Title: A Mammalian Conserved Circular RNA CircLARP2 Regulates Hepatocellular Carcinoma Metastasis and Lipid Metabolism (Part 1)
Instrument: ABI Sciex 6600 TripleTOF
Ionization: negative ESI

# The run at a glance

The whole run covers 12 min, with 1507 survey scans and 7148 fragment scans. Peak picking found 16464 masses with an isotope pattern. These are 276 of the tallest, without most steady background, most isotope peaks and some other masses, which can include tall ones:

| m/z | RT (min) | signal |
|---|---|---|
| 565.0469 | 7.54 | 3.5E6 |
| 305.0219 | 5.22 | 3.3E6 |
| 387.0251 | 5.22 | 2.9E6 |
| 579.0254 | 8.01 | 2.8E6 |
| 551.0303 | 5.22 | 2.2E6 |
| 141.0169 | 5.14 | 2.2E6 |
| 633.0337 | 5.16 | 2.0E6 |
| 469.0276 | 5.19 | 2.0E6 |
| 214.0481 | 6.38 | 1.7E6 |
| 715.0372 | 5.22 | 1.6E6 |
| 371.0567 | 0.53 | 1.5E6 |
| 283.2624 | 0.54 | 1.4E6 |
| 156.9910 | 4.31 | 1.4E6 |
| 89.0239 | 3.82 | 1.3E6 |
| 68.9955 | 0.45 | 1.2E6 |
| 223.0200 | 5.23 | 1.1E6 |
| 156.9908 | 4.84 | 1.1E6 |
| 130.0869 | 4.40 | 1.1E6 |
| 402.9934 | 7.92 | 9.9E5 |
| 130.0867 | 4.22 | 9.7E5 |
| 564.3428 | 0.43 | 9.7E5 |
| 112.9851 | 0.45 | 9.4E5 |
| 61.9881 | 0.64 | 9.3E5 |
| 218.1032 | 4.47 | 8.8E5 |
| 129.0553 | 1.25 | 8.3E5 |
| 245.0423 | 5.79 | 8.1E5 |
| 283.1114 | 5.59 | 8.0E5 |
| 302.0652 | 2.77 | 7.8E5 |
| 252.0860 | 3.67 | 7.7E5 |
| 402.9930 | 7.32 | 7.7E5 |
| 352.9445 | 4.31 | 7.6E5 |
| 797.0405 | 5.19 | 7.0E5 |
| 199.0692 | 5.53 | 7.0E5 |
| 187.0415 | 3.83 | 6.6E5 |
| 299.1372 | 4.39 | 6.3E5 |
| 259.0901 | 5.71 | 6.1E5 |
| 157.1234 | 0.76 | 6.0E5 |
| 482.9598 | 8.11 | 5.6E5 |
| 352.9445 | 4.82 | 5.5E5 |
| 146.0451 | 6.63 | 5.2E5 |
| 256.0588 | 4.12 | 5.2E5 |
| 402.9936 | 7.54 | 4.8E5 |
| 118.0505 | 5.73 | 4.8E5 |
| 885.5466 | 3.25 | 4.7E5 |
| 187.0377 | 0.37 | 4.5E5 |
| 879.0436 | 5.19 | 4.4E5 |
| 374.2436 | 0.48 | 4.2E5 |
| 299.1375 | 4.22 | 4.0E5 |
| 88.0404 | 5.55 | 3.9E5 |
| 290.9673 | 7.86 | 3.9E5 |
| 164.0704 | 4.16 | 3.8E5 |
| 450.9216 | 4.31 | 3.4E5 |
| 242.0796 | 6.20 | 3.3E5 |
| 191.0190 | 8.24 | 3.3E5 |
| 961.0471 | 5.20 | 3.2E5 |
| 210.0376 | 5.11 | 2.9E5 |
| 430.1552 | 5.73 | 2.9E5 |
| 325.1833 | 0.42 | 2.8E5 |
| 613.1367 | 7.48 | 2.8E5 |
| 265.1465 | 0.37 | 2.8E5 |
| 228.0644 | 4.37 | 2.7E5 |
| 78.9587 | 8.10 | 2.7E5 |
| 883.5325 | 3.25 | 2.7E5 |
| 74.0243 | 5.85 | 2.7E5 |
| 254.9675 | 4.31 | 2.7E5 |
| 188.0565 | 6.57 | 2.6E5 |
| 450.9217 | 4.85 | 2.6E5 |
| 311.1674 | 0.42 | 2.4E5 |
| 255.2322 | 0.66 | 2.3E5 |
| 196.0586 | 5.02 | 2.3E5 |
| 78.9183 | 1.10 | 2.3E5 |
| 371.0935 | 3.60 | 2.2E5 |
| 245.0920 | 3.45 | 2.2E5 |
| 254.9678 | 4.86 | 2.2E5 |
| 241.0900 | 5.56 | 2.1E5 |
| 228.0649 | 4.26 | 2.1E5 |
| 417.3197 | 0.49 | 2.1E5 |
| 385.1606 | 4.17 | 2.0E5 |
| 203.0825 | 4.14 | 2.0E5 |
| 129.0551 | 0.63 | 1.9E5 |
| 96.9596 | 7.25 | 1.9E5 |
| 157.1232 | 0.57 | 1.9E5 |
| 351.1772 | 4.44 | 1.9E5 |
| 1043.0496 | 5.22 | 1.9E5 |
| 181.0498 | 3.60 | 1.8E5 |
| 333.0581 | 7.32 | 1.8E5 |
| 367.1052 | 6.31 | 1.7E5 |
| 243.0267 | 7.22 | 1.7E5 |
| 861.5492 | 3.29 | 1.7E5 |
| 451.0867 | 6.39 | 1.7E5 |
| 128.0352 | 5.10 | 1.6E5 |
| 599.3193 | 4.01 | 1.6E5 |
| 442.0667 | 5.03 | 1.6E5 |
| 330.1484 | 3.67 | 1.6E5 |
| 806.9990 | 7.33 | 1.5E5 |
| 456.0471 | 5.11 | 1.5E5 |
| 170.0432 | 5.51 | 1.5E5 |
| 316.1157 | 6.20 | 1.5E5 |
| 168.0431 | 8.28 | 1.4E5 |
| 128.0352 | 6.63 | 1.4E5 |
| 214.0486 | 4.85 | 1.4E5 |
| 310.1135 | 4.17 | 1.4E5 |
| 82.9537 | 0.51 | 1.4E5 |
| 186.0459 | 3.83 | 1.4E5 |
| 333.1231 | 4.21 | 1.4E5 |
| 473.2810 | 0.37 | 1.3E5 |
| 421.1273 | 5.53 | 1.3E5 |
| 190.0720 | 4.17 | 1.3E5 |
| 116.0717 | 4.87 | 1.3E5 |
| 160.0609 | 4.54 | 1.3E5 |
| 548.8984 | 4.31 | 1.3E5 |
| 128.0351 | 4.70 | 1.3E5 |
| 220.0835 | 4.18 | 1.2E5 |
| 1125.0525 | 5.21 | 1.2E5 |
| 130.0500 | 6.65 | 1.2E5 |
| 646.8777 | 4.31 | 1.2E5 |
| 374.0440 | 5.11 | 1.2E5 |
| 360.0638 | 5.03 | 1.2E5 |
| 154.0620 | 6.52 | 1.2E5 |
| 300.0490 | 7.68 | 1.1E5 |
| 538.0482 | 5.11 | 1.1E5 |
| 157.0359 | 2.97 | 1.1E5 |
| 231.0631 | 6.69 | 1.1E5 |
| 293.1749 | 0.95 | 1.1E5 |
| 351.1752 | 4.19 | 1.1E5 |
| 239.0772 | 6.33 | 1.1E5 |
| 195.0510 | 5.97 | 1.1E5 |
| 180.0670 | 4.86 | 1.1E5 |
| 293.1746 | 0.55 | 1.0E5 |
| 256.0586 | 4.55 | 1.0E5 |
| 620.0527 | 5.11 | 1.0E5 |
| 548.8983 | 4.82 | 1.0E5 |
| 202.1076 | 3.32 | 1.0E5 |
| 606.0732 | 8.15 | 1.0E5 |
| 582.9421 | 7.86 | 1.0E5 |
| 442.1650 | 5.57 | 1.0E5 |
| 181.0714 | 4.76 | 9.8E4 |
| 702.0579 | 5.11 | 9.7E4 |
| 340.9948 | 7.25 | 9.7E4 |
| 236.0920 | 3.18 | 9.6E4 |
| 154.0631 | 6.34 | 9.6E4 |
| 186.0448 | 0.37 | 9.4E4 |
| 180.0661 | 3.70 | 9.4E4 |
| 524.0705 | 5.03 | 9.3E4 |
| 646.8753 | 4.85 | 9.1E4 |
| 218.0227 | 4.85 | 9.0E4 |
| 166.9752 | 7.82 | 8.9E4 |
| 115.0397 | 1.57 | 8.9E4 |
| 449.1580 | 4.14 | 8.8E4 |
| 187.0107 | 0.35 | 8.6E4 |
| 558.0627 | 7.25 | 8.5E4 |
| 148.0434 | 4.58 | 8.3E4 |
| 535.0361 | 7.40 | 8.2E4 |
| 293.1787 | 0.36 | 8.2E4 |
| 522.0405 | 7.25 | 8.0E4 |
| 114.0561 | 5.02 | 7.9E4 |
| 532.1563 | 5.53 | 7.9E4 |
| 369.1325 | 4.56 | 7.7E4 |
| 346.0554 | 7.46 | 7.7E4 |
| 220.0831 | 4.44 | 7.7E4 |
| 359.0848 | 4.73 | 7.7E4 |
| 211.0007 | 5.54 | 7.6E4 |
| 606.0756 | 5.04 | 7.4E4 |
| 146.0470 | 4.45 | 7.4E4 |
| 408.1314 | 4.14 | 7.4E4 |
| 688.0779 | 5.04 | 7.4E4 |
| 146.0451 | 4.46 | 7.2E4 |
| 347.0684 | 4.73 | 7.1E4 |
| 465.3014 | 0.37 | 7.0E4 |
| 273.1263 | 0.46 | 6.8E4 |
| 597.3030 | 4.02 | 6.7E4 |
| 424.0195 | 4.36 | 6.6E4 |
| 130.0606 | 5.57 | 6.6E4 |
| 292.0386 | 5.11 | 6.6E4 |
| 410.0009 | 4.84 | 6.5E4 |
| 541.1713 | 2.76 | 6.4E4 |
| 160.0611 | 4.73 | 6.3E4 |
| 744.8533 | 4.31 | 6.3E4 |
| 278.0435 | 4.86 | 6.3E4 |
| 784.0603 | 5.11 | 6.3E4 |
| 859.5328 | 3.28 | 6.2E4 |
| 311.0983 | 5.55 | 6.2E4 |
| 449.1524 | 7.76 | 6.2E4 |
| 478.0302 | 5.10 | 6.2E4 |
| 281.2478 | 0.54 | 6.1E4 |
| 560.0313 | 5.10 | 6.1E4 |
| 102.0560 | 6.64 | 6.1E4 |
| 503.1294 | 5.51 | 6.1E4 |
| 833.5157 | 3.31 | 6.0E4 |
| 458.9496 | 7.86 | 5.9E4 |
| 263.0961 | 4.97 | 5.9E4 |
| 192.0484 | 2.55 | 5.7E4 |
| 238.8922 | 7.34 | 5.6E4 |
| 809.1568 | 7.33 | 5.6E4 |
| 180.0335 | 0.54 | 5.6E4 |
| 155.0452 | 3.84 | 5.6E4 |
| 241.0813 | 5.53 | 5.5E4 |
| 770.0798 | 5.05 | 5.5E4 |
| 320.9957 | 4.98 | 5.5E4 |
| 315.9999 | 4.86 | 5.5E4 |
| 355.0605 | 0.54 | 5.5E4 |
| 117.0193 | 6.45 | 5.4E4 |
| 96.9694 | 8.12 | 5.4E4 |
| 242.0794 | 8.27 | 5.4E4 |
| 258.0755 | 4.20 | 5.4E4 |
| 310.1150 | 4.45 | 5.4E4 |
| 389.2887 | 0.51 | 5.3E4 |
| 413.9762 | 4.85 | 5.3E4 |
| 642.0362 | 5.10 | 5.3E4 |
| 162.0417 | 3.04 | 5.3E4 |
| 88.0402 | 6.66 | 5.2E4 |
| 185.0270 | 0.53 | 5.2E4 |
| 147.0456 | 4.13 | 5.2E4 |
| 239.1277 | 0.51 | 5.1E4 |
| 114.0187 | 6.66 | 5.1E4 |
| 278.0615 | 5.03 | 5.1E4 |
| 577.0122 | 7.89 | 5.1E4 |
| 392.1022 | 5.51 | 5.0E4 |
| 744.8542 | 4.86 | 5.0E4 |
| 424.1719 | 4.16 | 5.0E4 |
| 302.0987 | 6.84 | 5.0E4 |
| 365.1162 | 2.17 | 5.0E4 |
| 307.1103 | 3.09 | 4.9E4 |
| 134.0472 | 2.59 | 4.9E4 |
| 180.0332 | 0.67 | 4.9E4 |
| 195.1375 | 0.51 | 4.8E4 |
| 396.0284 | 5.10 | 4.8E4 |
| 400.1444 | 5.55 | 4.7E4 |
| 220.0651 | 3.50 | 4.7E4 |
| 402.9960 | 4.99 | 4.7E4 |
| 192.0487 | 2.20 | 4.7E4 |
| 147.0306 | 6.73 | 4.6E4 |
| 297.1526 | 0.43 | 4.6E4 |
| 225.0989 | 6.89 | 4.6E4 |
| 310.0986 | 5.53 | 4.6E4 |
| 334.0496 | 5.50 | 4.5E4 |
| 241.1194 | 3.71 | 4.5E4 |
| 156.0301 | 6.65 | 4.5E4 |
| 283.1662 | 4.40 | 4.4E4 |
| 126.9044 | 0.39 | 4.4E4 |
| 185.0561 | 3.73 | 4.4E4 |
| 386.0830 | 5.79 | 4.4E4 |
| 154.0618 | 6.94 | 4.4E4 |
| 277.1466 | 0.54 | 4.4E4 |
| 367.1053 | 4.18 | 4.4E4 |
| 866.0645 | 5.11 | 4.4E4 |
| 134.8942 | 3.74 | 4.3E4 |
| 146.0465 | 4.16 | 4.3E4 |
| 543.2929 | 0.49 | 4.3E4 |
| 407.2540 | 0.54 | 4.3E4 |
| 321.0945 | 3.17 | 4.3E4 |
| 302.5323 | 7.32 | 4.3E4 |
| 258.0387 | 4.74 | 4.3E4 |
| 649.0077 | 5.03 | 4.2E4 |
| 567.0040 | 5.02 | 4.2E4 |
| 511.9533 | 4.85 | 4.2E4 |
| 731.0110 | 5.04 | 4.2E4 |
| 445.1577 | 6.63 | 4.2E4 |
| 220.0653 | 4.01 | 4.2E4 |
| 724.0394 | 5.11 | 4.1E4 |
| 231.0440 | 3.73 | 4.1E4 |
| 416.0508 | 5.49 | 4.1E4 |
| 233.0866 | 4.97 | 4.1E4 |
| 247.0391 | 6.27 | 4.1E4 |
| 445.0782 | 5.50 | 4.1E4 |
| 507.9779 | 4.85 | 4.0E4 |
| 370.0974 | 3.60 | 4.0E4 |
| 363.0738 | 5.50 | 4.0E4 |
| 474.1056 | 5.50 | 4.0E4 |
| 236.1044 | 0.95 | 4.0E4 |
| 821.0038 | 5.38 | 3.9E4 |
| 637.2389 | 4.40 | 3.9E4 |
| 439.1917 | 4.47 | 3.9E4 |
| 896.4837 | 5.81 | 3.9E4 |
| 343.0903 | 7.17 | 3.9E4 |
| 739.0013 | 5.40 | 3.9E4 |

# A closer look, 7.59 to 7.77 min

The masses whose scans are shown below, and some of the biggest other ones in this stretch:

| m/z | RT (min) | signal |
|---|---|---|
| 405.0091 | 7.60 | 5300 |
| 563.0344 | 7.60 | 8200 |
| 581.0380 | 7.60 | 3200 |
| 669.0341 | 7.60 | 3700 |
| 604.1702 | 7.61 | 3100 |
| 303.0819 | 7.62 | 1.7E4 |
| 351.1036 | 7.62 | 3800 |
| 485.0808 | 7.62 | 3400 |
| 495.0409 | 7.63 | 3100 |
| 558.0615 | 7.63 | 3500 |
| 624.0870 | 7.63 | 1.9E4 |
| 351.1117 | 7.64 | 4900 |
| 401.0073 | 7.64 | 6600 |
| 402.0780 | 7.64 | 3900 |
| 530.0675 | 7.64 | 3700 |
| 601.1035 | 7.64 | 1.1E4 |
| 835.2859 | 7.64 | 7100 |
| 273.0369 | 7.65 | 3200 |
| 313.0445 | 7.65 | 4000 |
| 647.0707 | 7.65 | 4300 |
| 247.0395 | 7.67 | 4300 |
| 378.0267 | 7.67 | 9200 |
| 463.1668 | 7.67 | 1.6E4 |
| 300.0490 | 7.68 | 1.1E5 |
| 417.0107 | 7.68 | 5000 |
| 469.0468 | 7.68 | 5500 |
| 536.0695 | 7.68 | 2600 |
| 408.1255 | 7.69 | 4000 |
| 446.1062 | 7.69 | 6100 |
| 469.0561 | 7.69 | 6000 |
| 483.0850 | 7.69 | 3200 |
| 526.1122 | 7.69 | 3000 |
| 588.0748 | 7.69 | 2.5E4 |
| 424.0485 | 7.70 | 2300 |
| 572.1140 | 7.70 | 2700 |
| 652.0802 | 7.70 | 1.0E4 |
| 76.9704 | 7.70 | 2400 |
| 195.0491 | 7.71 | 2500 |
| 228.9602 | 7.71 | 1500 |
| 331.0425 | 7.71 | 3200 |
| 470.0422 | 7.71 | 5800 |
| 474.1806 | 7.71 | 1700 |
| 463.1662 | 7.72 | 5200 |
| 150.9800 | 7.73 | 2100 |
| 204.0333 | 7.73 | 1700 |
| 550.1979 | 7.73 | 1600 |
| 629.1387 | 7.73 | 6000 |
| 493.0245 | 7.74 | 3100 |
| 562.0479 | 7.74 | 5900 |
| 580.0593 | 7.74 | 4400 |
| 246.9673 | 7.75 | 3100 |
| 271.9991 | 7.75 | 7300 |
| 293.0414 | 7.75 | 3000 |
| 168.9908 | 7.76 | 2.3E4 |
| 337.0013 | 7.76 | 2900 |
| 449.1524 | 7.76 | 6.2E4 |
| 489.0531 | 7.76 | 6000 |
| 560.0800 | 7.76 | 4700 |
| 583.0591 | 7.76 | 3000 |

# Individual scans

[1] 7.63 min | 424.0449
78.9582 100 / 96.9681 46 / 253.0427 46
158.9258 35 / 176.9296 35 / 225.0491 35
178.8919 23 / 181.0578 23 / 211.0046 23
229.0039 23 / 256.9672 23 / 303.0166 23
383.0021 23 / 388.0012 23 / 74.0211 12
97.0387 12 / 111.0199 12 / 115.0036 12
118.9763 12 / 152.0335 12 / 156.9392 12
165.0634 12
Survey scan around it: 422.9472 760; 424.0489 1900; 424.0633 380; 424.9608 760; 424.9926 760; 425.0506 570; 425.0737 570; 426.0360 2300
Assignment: [M-H]- of C11H17N5O9P2; best candidate, uncertain: CNc1ncnc2c1ncn2C1CC(OP(=O)(O)O)C(COP(=O)(O)O)O1. Confidence 0.68.
Annotated peaks:
  m/z 78.9582 O3P-
  m/z 96.9681 H2O4P-
  m/z 115.0036 C4H3O4-
  m/z 303.0166 C6H13N2O8P2-
Structure candidates for C11H17N5O9P2 [M-H]-, most likely first:
  CNc1ncnc2c1ncn2C1CC(OP(=O)(O)O)C(COP(=O)(O)O)O1 (0.68)
  none of these (0.32)

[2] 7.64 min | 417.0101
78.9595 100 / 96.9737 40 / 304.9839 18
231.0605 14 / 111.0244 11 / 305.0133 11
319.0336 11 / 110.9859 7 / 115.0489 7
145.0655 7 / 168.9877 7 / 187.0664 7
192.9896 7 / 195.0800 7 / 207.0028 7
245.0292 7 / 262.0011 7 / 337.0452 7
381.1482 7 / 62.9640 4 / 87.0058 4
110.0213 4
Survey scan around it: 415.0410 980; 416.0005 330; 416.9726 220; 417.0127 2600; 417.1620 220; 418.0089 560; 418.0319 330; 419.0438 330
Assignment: Best ion formula, uncertain: C10H15N2O12P2-. Confidence 0.59.
Annotated peaks:
  m/z 78.9595 O3P-
  m/z 110.9859 CH4O4P-
  m/z 192.9896 C5H6O6P-
  m/z 231.0605 C8H11N2O6-
  m/z 245.0292 C9H9O8-
  m/z 319.0336 C10H12N2O8P- loss of H3PO4
  m/z 337.0452 C10H14N2O9P- loss of HPO3

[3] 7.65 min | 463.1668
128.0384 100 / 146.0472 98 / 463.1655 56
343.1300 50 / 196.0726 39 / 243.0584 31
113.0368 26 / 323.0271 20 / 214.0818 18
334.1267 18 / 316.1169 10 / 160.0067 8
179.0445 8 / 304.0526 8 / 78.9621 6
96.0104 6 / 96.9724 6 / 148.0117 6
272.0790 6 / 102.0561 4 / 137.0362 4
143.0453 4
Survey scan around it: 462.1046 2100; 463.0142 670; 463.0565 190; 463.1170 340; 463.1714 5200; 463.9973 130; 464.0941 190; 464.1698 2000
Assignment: Likely formula C17H28N4O11 ([M-H]-, ion C17H27N4O11-). Confidence 0.93.
Annotated peaks:
  m/z 96.0104 C4H2NO2-
  m/z 113.0368 C4H5N2O2-
  m/z 146.0472 C5H8NO4-
  m/z 179.0445 C8H7N2O3-
  m/z 196.0726 C8H10N3O3-
  m/z 214.0818 C8H12N3O4-
  m/z 272.0790 C11H14NO7-
  m/z 334.1267 C12H20N3O8-
  m/z 463.1655 C17H27N4O11- (precursor)
Structure candidates for C17H28N4O11 [M-H]-, most likely first:
  CC(=O)NC1C(NC(=O)CC(N)C(=O)NC(CCC(=O)O)C(=O)O)OC(CO)C(O)C1O (in silico) (0.11)
  none of these (0.89)

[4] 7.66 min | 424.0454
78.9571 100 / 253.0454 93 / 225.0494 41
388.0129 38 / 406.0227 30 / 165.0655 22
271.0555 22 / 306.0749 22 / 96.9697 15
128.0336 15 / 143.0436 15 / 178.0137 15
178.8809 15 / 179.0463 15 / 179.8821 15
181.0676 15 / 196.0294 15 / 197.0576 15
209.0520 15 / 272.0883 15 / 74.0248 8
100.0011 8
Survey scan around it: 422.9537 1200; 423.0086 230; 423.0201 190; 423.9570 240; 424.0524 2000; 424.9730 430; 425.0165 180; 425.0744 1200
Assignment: Best ion formula, uncertain: C11H16N5O9P2-. A better scan would help confirm this.

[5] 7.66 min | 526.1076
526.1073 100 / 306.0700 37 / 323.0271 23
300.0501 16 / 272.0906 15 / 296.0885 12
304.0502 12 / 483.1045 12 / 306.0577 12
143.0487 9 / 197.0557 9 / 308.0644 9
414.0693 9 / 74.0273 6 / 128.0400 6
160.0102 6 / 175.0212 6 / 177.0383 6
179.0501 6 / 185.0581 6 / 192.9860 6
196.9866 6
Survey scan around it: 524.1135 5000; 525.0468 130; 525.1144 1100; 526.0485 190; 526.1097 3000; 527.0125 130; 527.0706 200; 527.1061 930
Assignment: Best ion formula, uncertain: C18H21N7O10P-. Another ion of the same compound would help confirm this. Confidence 0.71.
Annotated peaks:
  m/z 483.1045 C17H20N6O9P- loss of HNCO
  m/z 526.1073 C18H21N7O10P- (precursor)

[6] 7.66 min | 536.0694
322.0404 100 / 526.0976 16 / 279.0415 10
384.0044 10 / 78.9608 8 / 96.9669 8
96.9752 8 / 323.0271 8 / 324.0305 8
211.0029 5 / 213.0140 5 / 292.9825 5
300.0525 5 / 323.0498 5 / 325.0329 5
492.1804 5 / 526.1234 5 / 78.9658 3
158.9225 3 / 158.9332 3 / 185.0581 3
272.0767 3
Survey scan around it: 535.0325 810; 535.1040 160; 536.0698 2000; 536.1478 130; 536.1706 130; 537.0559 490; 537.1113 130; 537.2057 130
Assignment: Likely formula C14H25N3O15P2 ([M-H]-, ion C14H24N3O15P2-). Confidence 0.88. Likely class: Pyrimidine nucleotides. A better scan would help confirm this.
Annotated peaks:
  m/z 213.0140 C7H5N2O6-
Structure candidates for C14H25N3O15P2 [M-H]-, most likely first:
  Cytidine diphosphate ribitol, N=c1ccn(C2OC(COP(=O)(O)OP(=O)(O)OCC(O)C(O)C(O)CO)C(O)C2O)c(O)n1 (0.22)
  none of these (0.78)

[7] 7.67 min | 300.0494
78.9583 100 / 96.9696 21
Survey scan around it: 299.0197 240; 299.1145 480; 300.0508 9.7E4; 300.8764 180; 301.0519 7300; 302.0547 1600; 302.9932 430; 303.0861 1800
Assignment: The ion is C8H15NO9P-. Possibly formed in the source. Confidence 0.99.
Annotated peaks:
  m/z 78.9583 O3P-
  m/z 96.9696 H2O4P-

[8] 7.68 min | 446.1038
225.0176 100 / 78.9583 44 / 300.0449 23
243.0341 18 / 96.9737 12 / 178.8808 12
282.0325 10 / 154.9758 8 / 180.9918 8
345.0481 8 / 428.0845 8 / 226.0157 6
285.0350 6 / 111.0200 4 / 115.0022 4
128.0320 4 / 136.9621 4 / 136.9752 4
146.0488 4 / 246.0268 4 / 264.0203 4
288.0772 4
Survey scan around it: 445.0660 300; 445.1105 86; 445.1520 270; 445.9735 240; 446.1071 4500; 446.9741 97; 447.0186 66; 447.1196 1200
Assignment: Likely formula C14H26NO13P ([M-H]-, ion C14H25NO13P-). Confidence 0.89. Likely class: Organooxygen compounds.
Annotated peaks:
  m/z 78.9583 O3P-
  m/z 154.9758 C2H4O6P-
  m/z 180.9918 C4H6O6P-
  m/z 243.0341 C6H11O10-
  m/z 285.0350 C8H14O9P-

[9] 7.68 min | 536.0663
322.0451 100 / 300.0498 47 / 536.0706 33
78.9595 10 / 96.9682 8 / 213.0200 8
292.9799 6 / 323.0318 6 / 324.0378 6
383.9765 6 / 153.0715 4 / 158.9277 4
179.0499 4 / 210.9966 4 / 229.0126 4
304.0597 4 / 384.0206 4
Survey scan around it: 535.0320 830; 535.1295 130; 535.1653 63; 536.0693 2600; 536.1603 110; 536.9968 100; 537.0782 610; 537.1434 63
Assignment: Likely formula C14H25N3O15P2 ([M-H]-, ion C14H24N3O15P2-). Confidence 0.88. Likely class: Pyrimidine nucleotides. A better scan would help confirm this.
Annotated peaks:
  m/z 78.9595 O3P-
  m/z 96.9682 H2O4P-
  m/z 536.0706 C14H24N3O15P2- (precursor)
Structure candidates for C14H25N3O15P2 [M-H]-, most likely first:
  Cytidine diphosphate ribitol, N=c1ccn(C2OC(COP(=O)(O)OP(=O)(O)OCC(O)C(O)C(O)CO)C(O)C2O)c(O)n1 (0.22)
  none of these (0.78)

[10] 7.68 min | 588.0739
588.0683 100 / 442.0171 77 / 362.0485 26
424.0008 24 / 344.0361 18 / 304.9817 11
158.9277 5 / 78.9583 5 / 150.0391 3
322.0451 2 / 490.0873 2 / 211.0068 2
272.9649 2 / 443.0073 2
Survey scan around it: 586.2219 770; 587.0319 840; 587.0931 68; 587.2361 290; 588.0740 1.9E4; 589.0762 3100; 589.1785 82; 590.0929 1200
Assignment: The ion is C16H24N5O15P2-. Confidence 1.00. Likely class: Purine nucleotides.
Annotated peaks:
  m/z 78.9583 O3P-
  m/z 442.0171 C10H14N5O11P2-
  m/z 588.0683 C16H24N5O15P2- (precursor)

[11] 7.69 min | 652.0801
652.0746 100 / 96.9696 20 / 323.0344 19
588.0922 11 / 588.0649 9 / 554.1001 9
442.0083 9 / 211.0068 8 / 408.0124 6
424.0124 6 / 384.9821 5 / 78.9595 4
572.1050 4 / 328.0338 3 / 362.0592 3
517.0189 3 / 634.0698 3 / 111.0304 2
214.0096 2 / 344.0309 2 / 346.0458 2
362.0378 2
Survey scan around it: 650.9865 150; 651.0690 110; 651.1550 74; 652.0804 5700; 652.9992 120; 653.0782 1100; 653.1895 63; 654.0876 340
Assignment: Best ion formula, uncertain: C19H24N7O15P2-. Confidence 0.58.
Annotated peaks:
  m/z 78.9595 O3P-
  m/z 96.9696 H2O4P-
  m/z 554.1001 C19H21N7O11P- loss of H3PO4
  m/z 588.0649 C18H20N7O12P2- loss of CH2O2 + H2O
  m/z 634.0698 C19H22N7O14P2- loss of H2O
  m/z 652.0746 C19H24N7O15P2- (precursor)

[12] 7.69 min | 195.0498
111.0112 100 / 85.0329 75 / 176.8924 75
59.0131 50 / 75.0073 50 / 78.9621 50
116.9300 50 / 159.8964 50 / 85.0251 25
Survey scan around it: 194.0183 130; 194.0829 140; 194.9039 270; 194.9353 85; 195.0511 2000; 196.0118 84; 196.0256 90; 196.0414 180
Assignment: Best ion formula, uncertain: C6H11O7-. Some main peaks are unassigned, so the spectrum may be mixed.

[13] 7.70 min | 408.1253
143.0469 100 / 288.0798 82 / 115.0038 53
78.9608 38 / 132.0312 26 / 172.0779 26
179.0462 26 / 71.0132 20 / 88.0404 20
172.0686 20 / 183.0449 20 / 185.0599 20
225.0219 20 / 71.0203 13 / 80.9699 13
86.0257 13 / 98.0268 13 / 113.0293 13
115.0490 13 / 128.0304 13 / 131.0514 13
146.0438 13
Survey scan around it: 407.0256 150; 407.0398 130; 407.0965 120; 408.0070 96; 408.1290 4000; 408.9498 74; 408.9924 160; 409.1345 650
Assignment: Small ions: 115.0038 C4H3O4-, 88.0404 C3H6NO2-, 86.0257 C3H4NO2-, 71.0132 C3H3O2-. Formula candidates: C18H22N3O6S-, score 0.48.

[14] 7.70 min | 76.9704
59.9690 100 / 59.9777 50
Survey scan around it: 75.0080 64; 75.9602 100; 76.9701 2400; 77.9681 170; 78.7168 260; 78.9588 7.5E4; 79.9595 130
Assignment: Reads as inorganic or metal-containing ion. A better scan would help confirm this. Confidence 0.78.

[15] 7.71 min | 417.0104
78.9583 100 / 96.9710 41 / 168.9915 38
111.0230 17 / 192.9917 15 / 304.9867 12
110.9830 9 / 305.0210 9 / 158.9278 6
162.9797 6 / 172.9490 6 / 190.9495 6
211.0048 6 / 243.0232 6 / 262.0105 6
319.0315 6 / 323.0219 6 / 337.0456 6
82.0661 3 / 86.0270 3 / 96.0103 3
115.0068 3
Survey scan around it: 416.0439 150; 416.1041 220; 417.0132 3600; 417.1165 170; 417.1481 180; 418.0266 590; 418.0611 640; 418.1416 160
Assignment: Best ion formula, uncertain: C10H15N2O12P2-. Confidence 0.57.
Annotated peaks:
  m/z 78.9583 O3P-
  m/z 96.9710 H2O4P-
  m/z 162.9797 C4H4O5P-
  m/z 168.9915 C3H6O6P-
  m/z 211.0048 C4H9N2O4P2-
  m/z 262.0105 C8H9NO7P-
  m/z 319.0315 C10H12N2O8P- loss of H3PO4
  m/z 337.0456 C10H14N2O9P- loss of HPO3
Structure candidates for C10H16N2O12P2 [M-H]-, most likely first:
  COP(=O)(O)OP(=O)(O)OCC1OC(n2ccc(=O)[nH]c2=O)C(O)C1O (0.14)
  CC1(O)C(O)C(COP(=O)(O)OP(=O)(O)O)OC1n1ccc(=O)[nH]c1=O (0.08)
  COP(=O)(O)OC1C(COP(=O)(O)O)OC(n2ccc(=O)[nH]c2=O)C1O (0.07)
  Cn1c(=O)ccn(C2OC(COP(=O)(O)OP(=O)(O)O)C(O)C2O)c1=O (0.06)
  COC1C(O)C(COP(=O)(O)OP(=O)(O)O)OC1n1ccc(=O)[nH]c1=O (0.05)
  none of these (0.60)

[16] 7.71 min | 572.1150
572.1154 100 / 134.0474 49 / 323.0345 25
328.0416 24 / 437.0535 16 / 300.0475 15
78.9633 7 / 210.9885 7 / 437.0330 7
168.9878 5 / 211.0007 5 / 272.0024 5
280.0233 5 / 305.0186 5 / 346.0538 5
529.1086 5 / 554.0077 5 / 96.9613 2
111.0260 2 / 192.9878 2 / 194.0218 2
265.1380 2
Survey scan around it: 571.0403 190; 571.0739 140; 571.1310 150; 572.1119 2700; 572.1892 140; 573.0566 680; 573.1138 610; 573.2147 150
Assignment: Likely formula C19H24N7O12P ([M-H]-, ion C19H23N7O12P-). Confidence 0.72.
Annotated peaks:
  m/z 529.1086 C18H22N6O11P- loss of HNCO
  m/z 572.1154 C19H23N7O12P- (precursor)
Structure candidates for C19H24N7O12P [M-H]-, most likely first:
  Nc1ncnc2c1ncn2C1OC(CO)C(OP(=O)(O)OCC2OC(n3ccc(=O)[nH]c3=O)C(O)C2O)C1O (0.13)
  Uridylyladenosine, Nc1ncnc2c1ncn2C1OC(COP(=O)(O)OC2C(CO)OC(n3ccc(=O)[nH]c3=O)C2O)C(O)C1O (0.09)
  Nc1ncnc2c1ncn2C1OC(COP(=O)(O)OC2C(O)C(CO)OC2n2ccc(O)nc2=O)C(O)C1O (0.06)
  none of these (0.72)

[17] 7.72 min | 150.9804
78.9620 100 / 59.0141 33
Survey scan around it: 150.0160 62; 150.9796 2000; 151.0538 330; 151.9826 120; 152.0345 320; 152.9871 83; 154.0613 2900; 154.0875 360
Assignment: The ion is C3H4O5P-. Another ion of the same compound would help confirm this. Some main peaks are unassigned, so the spectrum may be mixed.

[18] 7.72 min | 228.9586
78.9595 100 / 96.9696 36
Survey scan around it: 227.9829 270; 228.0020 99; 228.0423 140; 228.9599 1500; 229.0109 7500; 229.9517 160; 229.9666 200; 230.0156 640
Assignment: Reads as inorganic or metal-containing ion. Confidence 0.80. The spectrum may be mixed.

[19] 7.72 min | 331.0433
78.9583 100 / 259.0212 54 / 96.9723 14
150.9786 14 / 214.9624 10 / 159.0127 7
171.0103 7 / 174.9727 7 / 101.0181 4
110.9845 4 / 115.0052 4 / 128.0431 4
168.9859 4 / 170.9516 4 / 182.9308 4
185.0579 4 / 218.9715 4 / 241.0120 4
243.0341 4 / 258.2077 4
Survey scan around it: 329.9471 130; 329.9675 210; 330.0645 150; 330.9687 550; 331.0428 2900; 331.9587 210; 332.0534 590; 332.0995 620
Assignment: Likely formula C9H17O11P ([M-H]-, ion C9H16O11P-). Confidence 0.96. Likely class: Organooxygen compounds.
Annotated peaks:
  m/z 78.9583 O3P-
  m/z 150.9786 C3H4O5P-
  m/z 259.0212 C6H12O9P- loss of C3H4O2
Structure candidates for C9H17O11P [M-H]-, most likely first:
  O=C(CO)COP(=O)(O)OC1C(O)C(O)C(O)C(O)C1O (in silico) (0.19)
  O=C(O)CCOP(=O)(O)OC1C(O)C(O)C(O)C(O)C1O (in silico) (0.03)
  none of these (0.78)

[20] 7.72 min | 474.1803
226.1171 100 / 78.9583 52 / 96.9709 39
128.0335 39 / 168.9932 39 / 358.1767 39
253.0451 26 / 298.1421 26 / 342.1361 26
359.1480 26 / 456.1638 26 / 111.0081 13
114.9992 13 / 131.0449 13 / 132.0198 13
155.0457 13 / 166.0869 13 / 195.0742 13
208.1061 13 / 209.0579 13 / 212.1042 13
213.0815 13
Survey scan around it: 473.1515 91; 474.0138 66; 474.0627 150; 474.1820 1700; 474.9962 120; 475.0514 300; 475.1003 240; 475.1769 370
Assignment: Mass differences fit C5H8O4 to 342.1361.

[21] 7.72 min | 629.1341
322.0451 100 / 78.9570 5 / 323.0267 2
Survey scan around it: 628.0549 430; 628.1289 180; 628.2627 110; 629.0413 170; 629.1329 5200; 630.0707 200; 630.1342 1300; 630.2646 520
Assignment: Likely formula C20H31N4O17P ([M-H]-, ion C20H30N4O17P-). Confidence 0.97.
Structure candidates for C20H31N4O17P [M-H]-, most likely first:
  CMP-N-glycoloyl-beta-neuraminic acid, Nc1ccn(C2OC(COP(=O)(O)OC3(C(=O)O)CC(O)C(NC(=O)CO)C(C(O)C(O)CO)O3)C(O)C2O)c(=O)n1 (0.49)
  Nc1ccn(C2OC(COP(=O)(O)OCC(O)C(O)C3OC(O)(C(=O)O)CC(O)C3NC(=O)CO)C(O)C2O)c(=O)n1 (0.04)
  CC(=O)NC1C(O)CC(OOP(=O)(O)OCC2OC(n3ccc(N)nc3=O)C(O)C2O)(C(=O)O)OC1C(O)C(O)CO (0.03)
  none of these (0.44)

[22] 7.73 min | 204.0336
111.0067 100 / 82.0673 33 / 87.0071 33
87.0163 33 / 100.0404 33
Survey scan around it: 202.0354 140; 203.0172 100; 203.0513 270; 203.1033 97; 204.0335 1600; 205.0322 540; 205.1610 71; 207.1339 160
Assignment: Best ion formula, uncertain: C7H10NO4S-. A better scan would help confirm this. Confidence 0.73.
Annotated peaks:
  m/z 82.0673 C5H8N-
  m/z 87.0071 C3H3O3-
  m/z 100.0404 C4H6NO2-

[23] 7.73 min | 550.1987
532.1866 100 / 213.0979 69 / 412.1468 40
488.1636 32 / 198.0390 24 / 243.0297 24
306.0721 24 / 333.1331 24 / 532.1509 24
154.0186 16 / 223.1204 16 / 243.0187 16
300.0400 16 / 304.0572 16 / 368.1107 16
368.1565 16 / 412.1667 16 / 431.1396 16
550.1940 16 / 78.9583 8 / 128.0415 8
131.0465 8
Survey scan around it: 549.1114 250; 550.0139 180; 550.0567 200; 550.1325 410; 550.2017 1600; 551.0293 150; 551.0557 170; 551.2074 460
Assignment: Mass differences fit H2O to 532.1866. Formula candidates: C32H28N3O6-, score 0.42.

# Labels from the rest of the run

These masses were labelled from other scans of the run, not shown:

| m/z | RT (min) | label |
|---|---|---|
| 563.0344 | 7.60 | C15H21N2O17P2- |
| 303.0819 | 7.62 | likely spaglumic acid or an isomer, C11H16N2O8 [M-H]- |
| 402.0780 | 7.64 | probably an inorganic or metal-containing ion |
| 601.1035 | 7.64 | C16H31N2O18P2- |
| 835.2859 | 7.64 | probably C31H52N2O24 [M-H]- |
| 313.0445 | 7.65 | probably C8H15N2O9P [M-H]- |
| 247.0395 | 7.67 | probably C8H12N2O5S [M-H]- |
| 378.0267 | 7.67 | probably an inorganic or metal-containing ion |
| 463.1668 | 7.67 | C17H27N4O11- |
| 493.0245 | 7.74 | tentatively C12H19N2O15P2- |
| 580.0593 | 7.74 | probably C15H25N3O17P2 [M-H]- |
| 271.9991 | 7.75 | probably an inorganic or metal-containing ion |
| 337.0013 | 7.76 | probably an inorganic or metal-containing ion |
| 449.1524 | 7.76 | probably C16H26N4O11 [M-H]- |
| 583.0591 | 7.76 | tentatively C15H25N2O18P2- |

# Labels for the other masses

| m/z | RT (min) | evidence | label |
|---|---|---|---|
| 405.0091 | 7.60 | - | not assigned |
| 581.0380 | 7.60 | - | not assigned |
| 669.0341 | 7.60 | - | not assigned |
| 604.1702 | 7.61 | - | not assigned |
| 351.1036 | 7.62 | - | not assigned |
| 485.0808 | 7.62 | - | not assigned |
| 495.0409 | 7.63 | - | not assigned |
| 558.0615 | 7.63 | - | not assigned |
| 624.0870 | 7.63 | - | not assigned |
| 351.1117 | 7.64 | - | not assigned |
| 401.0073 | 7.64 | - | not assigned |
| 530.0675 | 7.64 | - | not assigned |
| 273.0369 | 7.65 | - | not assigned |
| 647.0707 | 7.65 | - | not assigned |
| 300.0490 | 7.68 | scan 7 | C8H15NO9P- |
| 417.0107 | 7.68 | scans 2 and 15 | tentatively C10H15N2O12P2- |
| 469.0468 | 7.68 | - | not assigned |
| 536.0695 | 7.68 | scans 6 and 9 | probably C14H25N3O15P2 [M-H]- |
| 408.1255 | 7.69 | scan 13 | not assigned |
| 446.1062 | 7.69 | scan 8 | probably C14H26NO13P [M-H]- |
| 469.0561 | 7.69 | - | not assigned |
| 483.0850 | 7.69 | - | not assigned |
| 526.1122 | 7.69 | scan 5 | tentatively C18H21N7O10P- |
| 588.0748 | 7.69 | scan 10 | C16H24N5O15P2- |
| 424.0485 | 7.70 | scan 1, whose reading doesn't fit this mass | not assigned |
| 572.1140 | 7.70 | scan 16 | probably C19H24N7O12P [M-H]- |
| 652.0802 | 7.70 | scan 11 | tentatively C19H24N7O15P2- |
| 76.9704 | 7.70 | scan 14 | probably an inorganic or metal-containing ion |
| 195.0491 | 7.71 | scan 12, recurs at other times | tentatively C6H11O7- (the spectrum may be mixed) (perhaps background, or a peak's tail) |
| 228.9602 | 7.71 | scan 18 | probably an inorganic or metal-containing ion |
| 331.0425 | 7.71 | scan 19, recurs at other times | probably C9H17O11P [M-H]- (perhaps background, or a peak's tail) |
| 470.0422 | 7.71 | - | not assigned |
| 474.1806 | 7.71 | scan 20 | not assigned |
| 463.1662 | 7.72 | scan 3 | probably C17H28N4O11 [M-H]- |
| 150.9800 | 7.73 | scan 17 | probably C3H4O5P- (the spectrum may be mixed) |
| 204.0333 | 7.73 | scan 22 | tentatively C7H10NO4S- |
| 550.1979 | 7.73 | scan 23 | not assigned |
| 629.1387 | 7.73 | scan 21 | probably C20H31N4O17P [M-H]- |
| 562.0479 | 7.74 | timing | probably [M-H-H2O]- of the molecule that gives 580.0593 (C15H25N3O17P2) |
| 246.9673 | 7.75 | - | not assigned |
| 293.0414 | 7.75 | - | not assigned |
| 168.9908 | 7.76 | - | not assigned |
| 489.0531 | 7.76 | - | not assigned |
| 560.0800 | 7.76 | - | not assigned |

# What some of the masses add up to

- At 7.74 min, 2 masses probably come from one molecule, C15H25N3O17P2: 580.0593 [M-H]- and 562.0479 [M-H-H2O]-.